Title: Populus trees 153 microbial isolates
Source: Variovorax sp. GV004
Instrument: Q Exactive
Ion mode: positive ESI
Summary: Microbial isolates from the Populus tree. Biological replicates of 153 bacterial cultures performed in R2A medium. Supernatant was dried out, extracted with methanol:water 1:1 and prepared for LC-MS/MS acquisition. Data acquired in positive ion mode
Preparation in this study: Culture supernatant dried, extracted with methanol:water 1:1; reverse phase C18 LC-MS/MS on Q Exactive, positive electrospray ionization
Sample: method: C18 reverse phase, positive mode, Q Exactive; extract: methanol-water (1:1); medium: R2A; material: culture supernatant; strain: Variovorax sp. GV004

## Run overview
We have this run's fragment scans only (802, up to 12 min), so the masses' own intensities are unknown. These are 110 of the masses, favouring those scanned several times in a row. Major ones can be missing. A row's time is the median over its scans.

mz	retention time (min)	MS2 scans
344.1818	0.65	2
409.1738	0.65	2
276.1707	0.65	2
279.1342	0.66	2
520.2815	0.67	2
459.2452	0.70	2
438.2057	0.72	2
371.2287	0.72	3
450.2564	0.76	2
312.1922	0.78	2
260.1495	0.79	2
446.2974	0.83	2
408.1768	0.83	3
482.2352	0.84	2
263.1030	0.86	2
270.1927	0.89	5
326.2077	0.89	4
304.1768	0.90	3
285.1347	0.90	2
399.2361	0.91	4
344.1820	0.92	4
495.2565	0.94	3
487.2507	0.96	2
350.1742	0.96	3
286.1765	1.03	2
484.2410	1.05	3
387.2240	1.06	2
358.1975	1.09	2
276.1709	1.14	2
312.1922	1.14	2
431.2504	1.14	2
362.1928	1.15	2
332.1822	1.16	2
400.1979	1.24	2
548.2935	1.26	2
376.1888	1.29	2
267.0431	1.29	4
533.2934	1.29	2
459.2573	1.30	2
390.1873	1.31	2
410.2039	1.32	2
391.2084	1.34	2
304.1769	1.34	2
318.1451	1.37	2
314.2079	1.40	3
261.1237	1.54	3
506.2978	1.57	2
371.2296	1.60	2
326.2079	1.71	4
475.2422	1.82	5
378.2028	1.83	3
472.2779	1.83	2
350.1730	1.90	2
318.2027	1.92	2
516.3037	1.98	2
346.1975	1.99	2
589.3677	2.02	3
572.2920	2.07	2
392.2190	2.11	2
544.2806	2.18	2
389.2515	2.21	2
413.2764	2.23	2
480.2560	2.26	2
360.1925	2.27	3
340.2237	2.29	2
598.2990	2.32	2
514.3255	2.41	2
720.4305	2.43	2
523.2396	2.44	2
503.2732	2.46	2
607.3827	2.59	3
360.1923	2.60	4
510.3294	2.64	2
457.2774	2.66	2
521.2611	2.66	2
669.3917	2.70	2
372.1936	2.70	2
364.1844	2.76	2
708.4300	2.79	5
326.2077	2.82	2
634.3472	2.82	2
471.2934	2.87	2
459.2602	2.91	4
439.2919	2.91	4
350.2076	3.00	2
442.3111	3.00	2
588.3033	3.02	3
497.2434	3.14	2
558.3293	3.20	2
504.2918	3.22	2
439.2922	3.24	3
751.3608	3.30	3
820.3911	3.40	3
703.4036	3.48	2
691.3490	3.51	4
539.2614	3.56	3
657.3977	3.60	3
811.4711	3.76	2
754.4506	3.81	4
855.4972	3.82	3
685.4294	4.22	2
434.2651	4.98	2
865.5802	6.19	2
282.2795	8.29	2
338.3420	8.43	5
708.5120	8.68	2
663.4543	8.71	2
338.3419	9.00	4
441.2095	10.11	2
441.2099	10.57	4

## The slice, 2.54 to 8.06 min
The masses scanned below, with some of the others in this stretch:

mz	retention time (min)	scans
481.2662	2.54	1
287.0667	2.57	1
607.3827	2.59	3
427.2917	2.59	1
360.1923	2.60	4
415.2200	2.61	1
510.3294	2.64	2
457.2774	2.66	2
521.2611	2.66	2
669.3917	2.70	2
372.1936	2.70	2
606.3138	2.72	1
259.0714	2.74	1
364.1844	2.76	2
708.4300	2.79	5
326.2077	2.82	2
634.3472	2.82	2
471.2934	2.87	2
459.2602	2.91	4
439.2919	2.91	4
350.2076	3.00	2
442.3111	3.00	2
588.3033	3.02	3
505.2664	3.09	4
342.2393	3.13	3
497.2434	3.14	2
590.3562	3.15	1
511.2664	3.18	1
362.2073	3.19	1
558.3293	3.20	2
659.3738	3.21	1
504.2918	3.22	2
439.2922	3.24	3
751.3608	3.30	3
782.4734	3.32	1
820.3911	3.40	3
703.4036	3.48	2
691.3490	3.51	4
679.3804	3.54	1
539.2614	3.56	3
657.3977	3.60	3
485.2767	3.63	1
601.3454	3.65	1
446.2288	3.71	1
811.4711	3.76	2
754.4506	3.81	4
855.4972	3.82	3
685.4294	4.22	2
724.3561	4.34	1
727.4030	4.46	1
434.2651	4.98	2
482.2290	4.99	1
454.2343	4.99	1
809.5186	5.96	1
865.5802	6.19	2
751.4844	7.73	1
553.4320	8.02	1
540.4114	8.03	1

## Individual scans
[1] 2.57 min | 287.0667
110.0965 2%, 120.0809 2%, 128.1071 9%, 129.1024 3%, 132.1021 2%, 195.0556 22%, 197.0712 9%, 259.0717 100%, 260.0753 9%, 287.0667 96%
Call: C14H11N2O5+; most likely C14H10N2O5 as [M+H]+. No structure assigned.
Peaks:
287.0667 C14H11N2O5+ precursor
259.0717 C13H11N2O4+ (CO lost)
197.0712 C12H9N2O+ (C2H2O4 lost)
195.0556 C12H7N2O+ (C2H4O4 lost)
Structure candidates for C14H10N2O5 [M+H]+, most likely first:
O=C(O)c1cc2c([nH]c3ccccc32)c(C(O)C(=O)O)n1 (in silico) 10%
O=C(O)Cc1nc(C(=O)O)cc2c1[nH]c1ccc(O)cc12 (in silico) 3%
something else 87%

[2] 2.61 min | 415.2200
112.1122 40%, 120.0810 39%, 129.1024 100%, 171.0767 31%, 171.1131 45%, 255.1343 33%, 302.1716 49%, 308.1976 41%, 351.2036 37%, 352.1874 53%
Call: Losses from the precursor: CH2O2 + H2O to 351.2036. By mass alone: 171.1131 C8H15N2O2+, 171.0767 C7H11N2O3+, 112.1122 C7H14N+. Tentative formulas, best first: C18H31N4O7+, score 0.19. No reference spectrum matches.

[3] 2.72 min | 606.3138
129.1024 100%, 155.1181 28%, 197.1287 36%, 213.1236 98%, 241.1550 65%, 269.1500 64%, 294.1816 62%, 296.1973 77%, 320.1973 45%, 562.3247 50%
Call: Ion formula probably C29H44N5O9+.
Peaks:
562.3247 C28H44N5O7+ (CO2 lost)
320.1973 C17H26N3O3+
296.1973 C15H26N3O3+
294.1816 C15H24N3O3+
269.1500 C13H21N2O4+
241.1550 C12H21N2O3+
213.1236 C10H17N2O3+
197.1287 C10H17N2O2+
155.1181 C8H15N2O+

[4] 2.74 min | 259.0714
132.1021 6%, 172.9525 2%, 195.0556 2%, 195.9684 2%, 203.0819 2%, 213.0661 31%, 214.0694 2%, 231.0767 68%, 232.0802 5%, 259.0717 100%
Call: C13H11N2O4+; most likely C13H10N2O4 as [M+H]+. No structure assigned.
Peaks:
259.0717 C13H11N2O4+ precursor
231.0767 C12H11N2O3+ (CO lost)
213.0661 C12H9N2O2+ (CH2O2 lost)

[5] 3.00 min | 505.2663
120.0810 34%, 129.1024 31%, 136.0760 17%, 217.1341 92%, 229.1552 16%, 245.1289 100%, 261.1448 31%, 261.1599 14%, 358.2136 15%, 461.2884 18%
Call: C25H37N4O7+; most likely C25H36N4O7 as [M+H]+. No structure assigned. Class: Polypeptides.
Peaks:
358.2136 C20H28N3O3+ (C5H9NO4 lost)
261.1599 C15H21N2O2+
261.1448 C11H21N2O5+
245.1289 C14H17N2O2+
229.1552 C11H21N2O3+
217.1341 C13H17N2O+
136.0760 C8H10NO+

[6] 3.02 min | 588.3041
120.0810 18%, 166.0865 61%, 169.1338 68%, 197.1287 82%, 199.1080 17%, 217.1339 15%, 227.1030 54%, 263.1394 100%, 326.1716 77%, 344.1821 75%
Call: C29H42N5O8+; most likely C29H41N5O8 as [M+H]+. No structure assigned. Class: Polypeptides.
Peaks:
344.1821 C15H26N3O6+
326.1716 C15H24N3O5+
263.1394 C14H19N2O3+
227.1030 C10H15N2O4+
217.1339 C13H17N2O+
199.1080 C9H15N2O3+
197.1287 C10H17N2O2+
169.1338 C9H17N2O+
166.0865 C9H12NO2+

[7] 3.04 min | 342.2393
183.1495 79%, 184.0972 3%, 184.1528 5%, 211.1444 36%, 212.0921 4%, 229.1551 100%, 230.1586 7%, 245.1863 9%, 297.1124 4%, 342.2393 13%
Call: [M+H]+ of C17H31N3O4: diprotin A, CCC(C)C(N)C(=O)N1CCCC1C(=O)NC(C(=O)O)C(C)CC, or an isomer much like it. Class: Carboxylic acids and derivatives.
Peaks:
342.2393 C17H32N3O4+ precursor
245.1863 C12H25N2O3+ (C5H7NO lost)
229.1551 C11H21N2O3+ (C6H11NO lost)
211.1444 C11H19N2O2+ (C6H13NO2 lost)
183.1495 C10H19N2O+ (C7H13NO3 lost)
Structure candidates for C17H31N3O4 [M+H]+, most likely first:
diprotin A, CCC(C)C(N)C(=O)N1CCCC1C(=O)NC(C(=O)O)C(C)CC 19%
Leu-Pro-Ile, CCC(C)C(NC(=O)C1CCCN1C(=O)C(N)CC(C)C)C(=O)O 7%
Ile-Pro-Leu, CCC(C)C(N)C(=O)N1CCCC1C(=O)NC(CC(C)C)C(=O)O 6%
Leu-Pro-Leu, CC(C)CC(N)C(=O)N1CCCC1C(=O)NC(CC(C)C)C(=O)O 5%
something else 63%

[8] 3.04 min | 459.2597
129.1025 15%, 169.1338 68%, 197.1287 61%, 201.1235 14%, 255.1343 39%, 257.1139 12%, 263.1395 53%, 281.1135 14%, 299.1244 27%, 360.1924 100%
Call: C24H35N4O5+; most likely C24H34N4O5 as [M+H]+. No structure assigned. Class: Polypeptides.
Peaks:
360.1924 C19H26N3O4+ (C5H9NO lost)
281.1135 C13H17N2O5+ (C11H18N2 lost)
263.1395 C14H19N2O3+ (C10H16N2O2 lost)
257.1139 C11H17N2O5+
255.1343 C12H19N2O4+
201.1235 C9H17N2O3+
197.1287 C10H17N2O2+
169.1338 C9H17N2O+
Structure candidates for C24H34N4O5 [M+H]+, most likely first:
CC(C)C(N)C(=O)N1CCCC1C(=O)N1CCCC1C(=O)NC(Cc1ccccc1)C(=O)O (in silico) 16%
something else 84%

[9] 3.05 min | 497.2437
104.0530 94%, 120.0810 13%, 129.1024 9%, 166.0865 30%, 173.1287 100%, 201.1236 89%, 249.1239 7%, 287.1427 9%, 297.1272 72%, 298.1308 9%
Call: C23H37N4O6S+; most likely C23H36N4O6S as [M+H]+. No structure assigned.
Peaks:
297.1272 C14H21N2O3S+
249.1239 C13H17N2O3+
201.1236 C9H17N2O3+
173.1287 C8H17N2O2+
166.0865 C9H12NO2+
104.0530 C4H10NS+

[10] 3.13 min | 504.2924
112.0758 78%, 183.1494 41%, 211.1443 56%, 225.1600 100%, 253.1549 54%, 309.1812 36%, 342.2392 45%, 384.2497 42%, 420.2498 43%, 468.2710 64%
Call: C23H42N3O9+; most likely C23H41N3O9 as [M+H]+. No structure assigned.
Peaks:
468.2710 C23H38N3O7+ (2 H2O lost)
420.2498 C22H34N3O5+
384.2497 C19H34N3O5+ (C4H8O4 lost)
342.2392 C17H32N3O4+ (C6H10O5 lost)
309.1812 C16H25N2O4+ (C7H17NO5 lost)
253.1549 C13H21N2O3+
225.1600 C12H21N2O2+
211.1443 C11H19N2O2+
183.1494 C10H19N2O+
112.0758 C6H10NO+

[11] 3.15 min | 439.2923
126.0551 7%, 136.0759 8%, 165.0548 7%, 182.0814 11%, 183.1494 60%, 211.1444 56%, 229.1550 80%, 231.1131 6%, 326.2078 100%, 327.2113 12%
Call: C22H39N4O5+; most likely C22H38N4O5 as [M+H]+. No structure assigned. Class: Polypeptides.
Peaks:
326.2078 C16H28N3O4+ (C6H11NO lost)
231.1131 C13H15N2O2+
229.1550 C11H21N2O3+
211.1444 C11H19N2O2+
183.1494 C10H19N2O+
182.0814 C9H12NO3+
165.0548 C9H9O3+
136.0759 C8H10NO+
126.0551 C6H8NO2+
Structure candidates for C22H38N4O5 [M+H]+, most likely first:
CC(C)CC(N)C(=O)N1CCCC1C(=O)N1CCCC1C(=O)NC(CC(C)C)C(=O)O 9%
CCC(C)C(N)C(=O)N1CCCC1C(=O)N1CCCC1C(=O)NC(CC(C)C)C(=O)O (in silico) 7%
CCC(C)C(NC(=O)C1CCCN1C(=O)C1CCCN1C(=O)C(N)CC(C)C)C(=O)O (in silico) 4%
CCC(C)C(N)C(=O)N1CCCC1C(=O)N1CCCC1C(=O)NC(C(=O)O)C(C)CC (in silico) 4%
something else 76%

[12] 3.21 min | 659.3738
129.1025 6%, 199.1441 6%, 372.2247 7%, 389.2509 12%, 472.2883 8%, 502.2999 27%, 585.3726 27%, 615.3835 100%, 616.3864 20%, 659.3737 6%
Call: Tentatively legonoxamine A, NCCCCCN(O)C(=O)CCC(=O)NCCCCCN(O)C(=O)CCC(=O)NCCCCCN(O)C(=O)Cc1ccccc1 or a related isomer (C31H52N6O8, [M+Na]+). Another ion of the same compound would help confirm this.
Peaks:
659.3737 C31H52N6NaO8+ precursor
615.3835 C30H52N6NaO6+ (CO2 lost)
585.3726 C29H50N6NaO5+ (C2H2O3 lost)
502.2999 C24H41N5NaO5+ (C7H11NO3 lost)
199.1441 C10H19N2O2+

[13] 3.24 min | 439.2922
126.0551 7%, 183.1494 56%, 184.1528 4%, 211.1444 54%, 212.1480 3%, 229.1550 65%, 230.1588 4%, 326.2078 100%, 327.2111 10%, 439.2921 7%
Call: C22H39N4O5+; most likely C22H38N4O5 as [M+H]+. No structure assigned. Class: Polypeptides.
Peaks:
439.2921 C22H39N4O5+ precursor
326.2078 C16H28N3O4+ (C6H11NO lost)
229.1550 C11H21N2O3+
211.1444 C11H19N2O2+
183.1494 C10H19N2O+
126.0551 C6H8NO2+
Structure candidates for C22H38N4O5 [M+H]+, most likely first:
CC(C)CC(N)C(=O)N1CCCC1C(=O)N1CCCC1C(=O)NC(CC(C)C)C(=O)O 9%
CCC(C)C(N)C(=O)N1CCCC1C(=O)N1CCCC1C(=O)NC(CC(C)C)C(=O)O (in silico) 7%
CCC(C)C(NC(=O)C1CCCN1C(=O)C1CCCN1C(=O)C(N)CC(C)C)C(=O)O (in silico) 4%
CCC(C)C(N)C(=O)N1CCCC1C(=O)N1CCCC1C(=O)NC(C(=O)O)C(C)CC (in silico) 4%
something else 76%

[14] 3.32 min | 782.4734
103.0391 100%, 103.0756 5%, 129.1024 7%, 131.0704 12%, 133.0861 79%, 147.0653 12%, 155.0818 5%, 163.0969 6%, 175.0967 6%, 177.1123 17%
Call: By mass alone: 163.0969 C7H15O4+, 147.0653 C6H11O4+, 133.0861 C6H13O3+, 131.0704 C6H11O3+, 103.0756 C5H11O2+, 103.0391 C4H7O3+. Commonly read as 133.0861 (polyethylene glycol unit), though other structures fit. No formula scored well. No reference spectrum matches.

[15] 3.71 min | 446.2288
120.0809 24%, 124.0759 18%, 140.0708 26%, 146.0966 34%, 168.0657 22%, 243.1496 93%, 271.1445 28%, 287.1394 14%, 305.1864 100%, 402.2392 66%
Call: C23H32N3O6+; most likely C23H31N3O6 as [M+H]+. No structure assigned. Class: Carboxylic acids and derivatives.
Peaks:
402.2392 C22H32N3O4+ (CO2 lost)
305.1864 C17H25N2O3+ (C6H7NO3 lost)
287.1394 C16H19N2O3+ (C7H13NO3 lost)
271.1445 C16H19N2O2+ (C7H13NO4 lost)
243.1496 C15H19N2O+
168.0657 C8H10NO3+
146.0966 C10H12N+
140.0708 C7H10NO2+
124.0759 C7H10NO+

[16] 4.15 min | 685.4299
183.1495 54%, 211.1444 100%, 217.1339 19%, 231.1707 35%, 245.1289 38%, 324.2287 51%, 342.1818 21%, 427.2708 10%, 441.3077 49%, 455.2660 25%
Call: C36H57N6O7+; most likely C36H56N6O7 as [M+H]+. No structure assigned. Class: Polypeptides.
Peaks:
455.2660 C25H35N4O4+
441.3077 C22H41N4O5+
342.1818 C19H24N3O3+
324.2287 C17H30N3O3+
245.1289 C14H17N2O2+
231.1707 C11H23N2O3+
217.1339 C13H17N2O+
211.1444 C11H19N2O2+
183.1495 C10H19N2O+

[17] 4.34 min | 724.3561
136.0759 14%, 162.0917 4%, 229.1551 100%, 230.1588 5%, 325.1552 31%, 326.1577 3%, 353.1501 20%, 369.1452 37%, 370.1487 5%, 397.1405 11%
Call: By mass alone: 136.0759 C8H10NO+. No formula scored well. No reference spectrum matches.

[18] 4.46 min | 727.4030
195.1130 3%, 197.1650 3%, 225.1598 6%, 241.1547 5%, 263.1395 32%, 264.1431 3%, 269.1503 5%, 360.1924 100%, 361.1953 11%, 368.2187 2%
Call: No formula scored well. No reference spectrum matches.

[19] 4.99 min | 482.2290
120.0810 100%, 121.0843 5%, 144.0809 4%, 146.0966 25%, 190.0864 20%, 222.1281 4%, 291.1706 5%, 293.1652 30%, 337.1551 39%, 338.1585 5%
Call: C26H32N3O6+; most likely C26H31N3O6 as [M+H]+. No structure assigned.
Peaks:
337.1551 C20H21N2O3+ (C6H11NO3 lost)
293.1652 C19H21N2O+ (C7H11NO5 lost)
291.1706 C16H23N2O3+ (C10H9NO3 lost)
190.0864 C11H12NO2+
146.0966 C10H12N+
144.0809 C10H10N+

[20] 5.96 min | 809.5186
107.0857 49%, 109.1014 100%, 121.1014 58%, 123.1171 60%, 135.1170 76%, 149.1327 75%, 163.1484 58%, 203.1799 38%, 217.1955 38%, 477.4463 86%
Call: By mass alone: 163.1484 C12H19+, 149.1327 C11H17+, 135.1170 C10H15+, 123.1171 C9H15+, 121.1014 C9H13+, 109.1014 C8H13+, 107.0857 C8H11+. No formula scored well. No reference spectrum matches.

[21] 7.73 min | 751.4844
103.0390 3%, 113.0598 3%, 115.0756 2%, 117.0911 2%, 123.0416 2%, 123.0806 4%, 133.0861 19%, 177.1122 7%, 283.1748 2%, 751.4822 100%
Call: Ion formula probably C38H71O14+.
Peaks:
751.4822 C38H71O14+ precursor
283.1748 C12H27O7+
177.1122 C8H17O4+
133.0861 C6H13O3+
123.0806 C8H11O+
117.0911 C6H13O2+
115.0756 C6H11O2+
113.0598 C6H9O2+
103.0390 C4H7O3+
Structure candidates for C38H70O14 [M+H]+, most likely first:
CCCCCCCCC(O)(COCCOCCOCCOCCOCCOCCOCCOCCOCCOCCOCCO)Oc1ccccc1 19%
CCCCCCCCCCCCC(C)(C(=O)OCC1COCCOCCOCCOCCO1)C(=O)OCC1COCCOCCOCCOCCO1 3%
something else 78%

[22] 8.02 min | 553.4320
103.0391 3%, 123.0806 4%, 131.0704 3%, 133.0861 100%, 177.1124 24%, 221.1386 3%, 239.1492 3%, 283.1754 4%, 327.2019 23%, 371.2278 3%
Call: C29H61O9+; most likely C29H60O9 as [M+H]+. No structure assigned. Class: Organooxygen compounds.
Peaks:
327.2019 C14H31O8+
177.1124 C8H17O4+
133.0861 C6H13O3+
Structure candidates for C29H60O9 [M+H]+, most likely first:
CCCCCCCCCCCCCOCCOCCOCCOCCOCCOCCOCCOCCO 25%
CC(C)CCCCCCCCCCOCCOCCOCCOCCOCCOCCOCCOCCO 5%
something else 70%

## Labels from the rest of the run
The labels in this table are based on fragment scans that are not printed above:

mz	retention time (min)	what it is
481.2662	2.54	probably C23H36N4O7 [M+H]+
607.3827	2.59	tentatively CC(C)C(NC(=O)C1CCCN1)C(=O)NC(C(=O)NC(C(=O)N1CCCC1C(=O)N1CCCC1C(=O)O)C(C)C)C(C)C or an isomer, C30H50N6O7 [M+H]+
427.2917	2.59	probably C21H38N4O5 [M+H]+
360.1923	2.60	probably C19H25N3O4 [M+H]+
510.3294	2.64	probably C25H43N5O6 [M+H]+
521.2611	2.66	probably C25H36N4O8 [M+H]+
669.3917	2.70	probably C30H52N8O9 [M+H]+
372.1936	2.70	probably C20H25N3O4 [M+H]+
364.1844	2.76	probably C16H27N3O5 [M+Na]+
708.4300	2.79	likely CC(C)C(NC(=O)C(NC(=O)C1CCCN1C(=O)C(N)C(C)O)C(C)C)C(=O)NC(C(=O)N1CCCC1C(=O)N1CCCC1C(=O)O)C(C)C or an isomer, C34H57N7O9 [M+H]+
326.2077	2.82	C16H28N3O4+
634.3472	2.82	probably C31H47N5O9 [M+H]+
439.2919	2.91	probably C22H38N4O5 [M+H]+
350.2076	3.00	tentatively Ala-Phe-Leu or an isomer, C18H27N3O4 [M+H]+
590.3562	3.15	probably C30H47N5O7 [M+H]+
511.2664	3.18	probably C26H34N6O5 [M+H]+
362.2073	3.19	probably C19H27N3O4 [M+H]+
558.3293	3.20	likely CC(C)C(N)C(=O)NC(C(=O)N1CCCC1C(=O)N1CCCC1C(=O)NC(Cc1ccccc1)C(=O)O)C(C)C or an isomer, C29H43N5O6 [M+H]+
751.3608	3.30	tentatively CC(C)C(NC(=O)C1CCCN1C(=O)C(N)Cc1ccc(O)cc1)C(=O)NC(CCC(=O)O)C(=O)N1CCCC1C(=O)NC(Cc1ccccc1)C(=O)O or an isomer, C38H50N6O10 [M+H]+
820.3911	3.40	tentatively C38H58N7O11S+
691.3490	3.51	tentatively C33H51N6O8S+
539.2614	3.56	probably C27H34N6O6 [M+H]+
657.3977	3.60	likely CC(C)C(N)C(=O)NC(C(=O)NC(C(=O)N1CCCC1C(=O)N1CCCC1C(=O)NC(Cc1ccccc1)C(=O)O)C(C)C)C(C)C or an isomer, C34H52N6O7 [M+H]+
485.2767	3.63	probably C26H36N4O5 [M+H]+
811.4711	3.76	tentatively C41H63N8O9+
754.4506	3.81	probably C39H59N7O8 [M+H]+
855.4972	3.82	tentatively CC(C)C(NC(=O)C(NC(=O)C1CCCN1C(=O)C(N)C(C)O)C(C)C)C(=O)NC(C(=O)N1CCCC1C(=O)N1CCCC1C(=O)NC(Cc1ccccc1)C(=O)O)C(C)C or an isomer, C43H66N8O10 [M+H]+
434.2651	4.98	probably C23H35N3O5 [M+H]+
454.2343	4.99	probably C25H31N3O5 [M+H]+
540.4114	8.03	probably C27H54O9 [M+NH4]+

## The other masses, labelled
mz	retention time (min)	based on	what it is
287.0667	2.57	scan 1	probably C14H10N2O5 [M+H]+
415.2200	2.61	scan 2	unknown
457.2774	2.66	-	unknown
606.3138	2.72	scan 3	tentatively C29H44N5O9+
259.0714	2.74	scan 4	probably C13H10N2O4 [M+H]+
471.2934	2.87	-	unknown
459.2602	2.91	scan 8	probably C24H34N4O5 [M+H]+
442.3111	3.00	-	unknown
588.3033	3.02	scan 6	probably C29H41N5O8 [M+H]+
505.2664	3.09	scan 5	probably C25H36N4O7 [M+H]+
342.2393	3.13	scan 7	diprotin A or an isomer, C17H31N3O4 [M+H]+
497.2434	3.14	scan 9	probably C23H36N4O6S [M+H]+
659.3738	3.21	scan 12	tentatively legonoxamine A or an isomer, C31H52N6O8 [M+Na]+
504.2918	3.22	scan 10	probably C23H41N3O9 [M+H]+
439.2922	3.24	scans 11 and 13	probably C22H38N4O5 [M+H]+
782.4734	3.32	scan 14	unknown
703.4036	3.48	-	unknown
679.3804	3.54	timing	probably [M+Na]+ of the molecule that gives 657.3977 (C34H52N6O7)
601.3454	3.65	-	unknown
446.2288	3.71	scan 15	probably C23H31N3O6 [M+H]+
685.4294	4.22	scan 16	probably C36H56N6O7 [M+H]+
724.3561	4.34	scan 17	unknown
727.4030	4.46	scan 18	unknown
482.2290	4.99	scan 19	probably C26H31N3O6 [M+H]+
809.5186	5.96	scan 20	unknown
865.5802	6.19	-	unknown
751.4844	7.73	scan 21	tentatively C38H71O14+
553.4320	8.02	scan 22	probably C29H60O9 [M+H]+

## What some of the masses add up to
- At 3.60 min, 2 masses probably come from one molecule, likely CC(C)C(N)C(=O)NC(C(=O)NC(C(=O)N1CCCC1C(=O)N1CCCC1C(=O)NC(Cc1ccccc1)C(=O)O)C(C)C)C(C)C or an isomer (C34H52N6O7): 657.3977 [M+H]+ and 679.3804 [M+Na]+.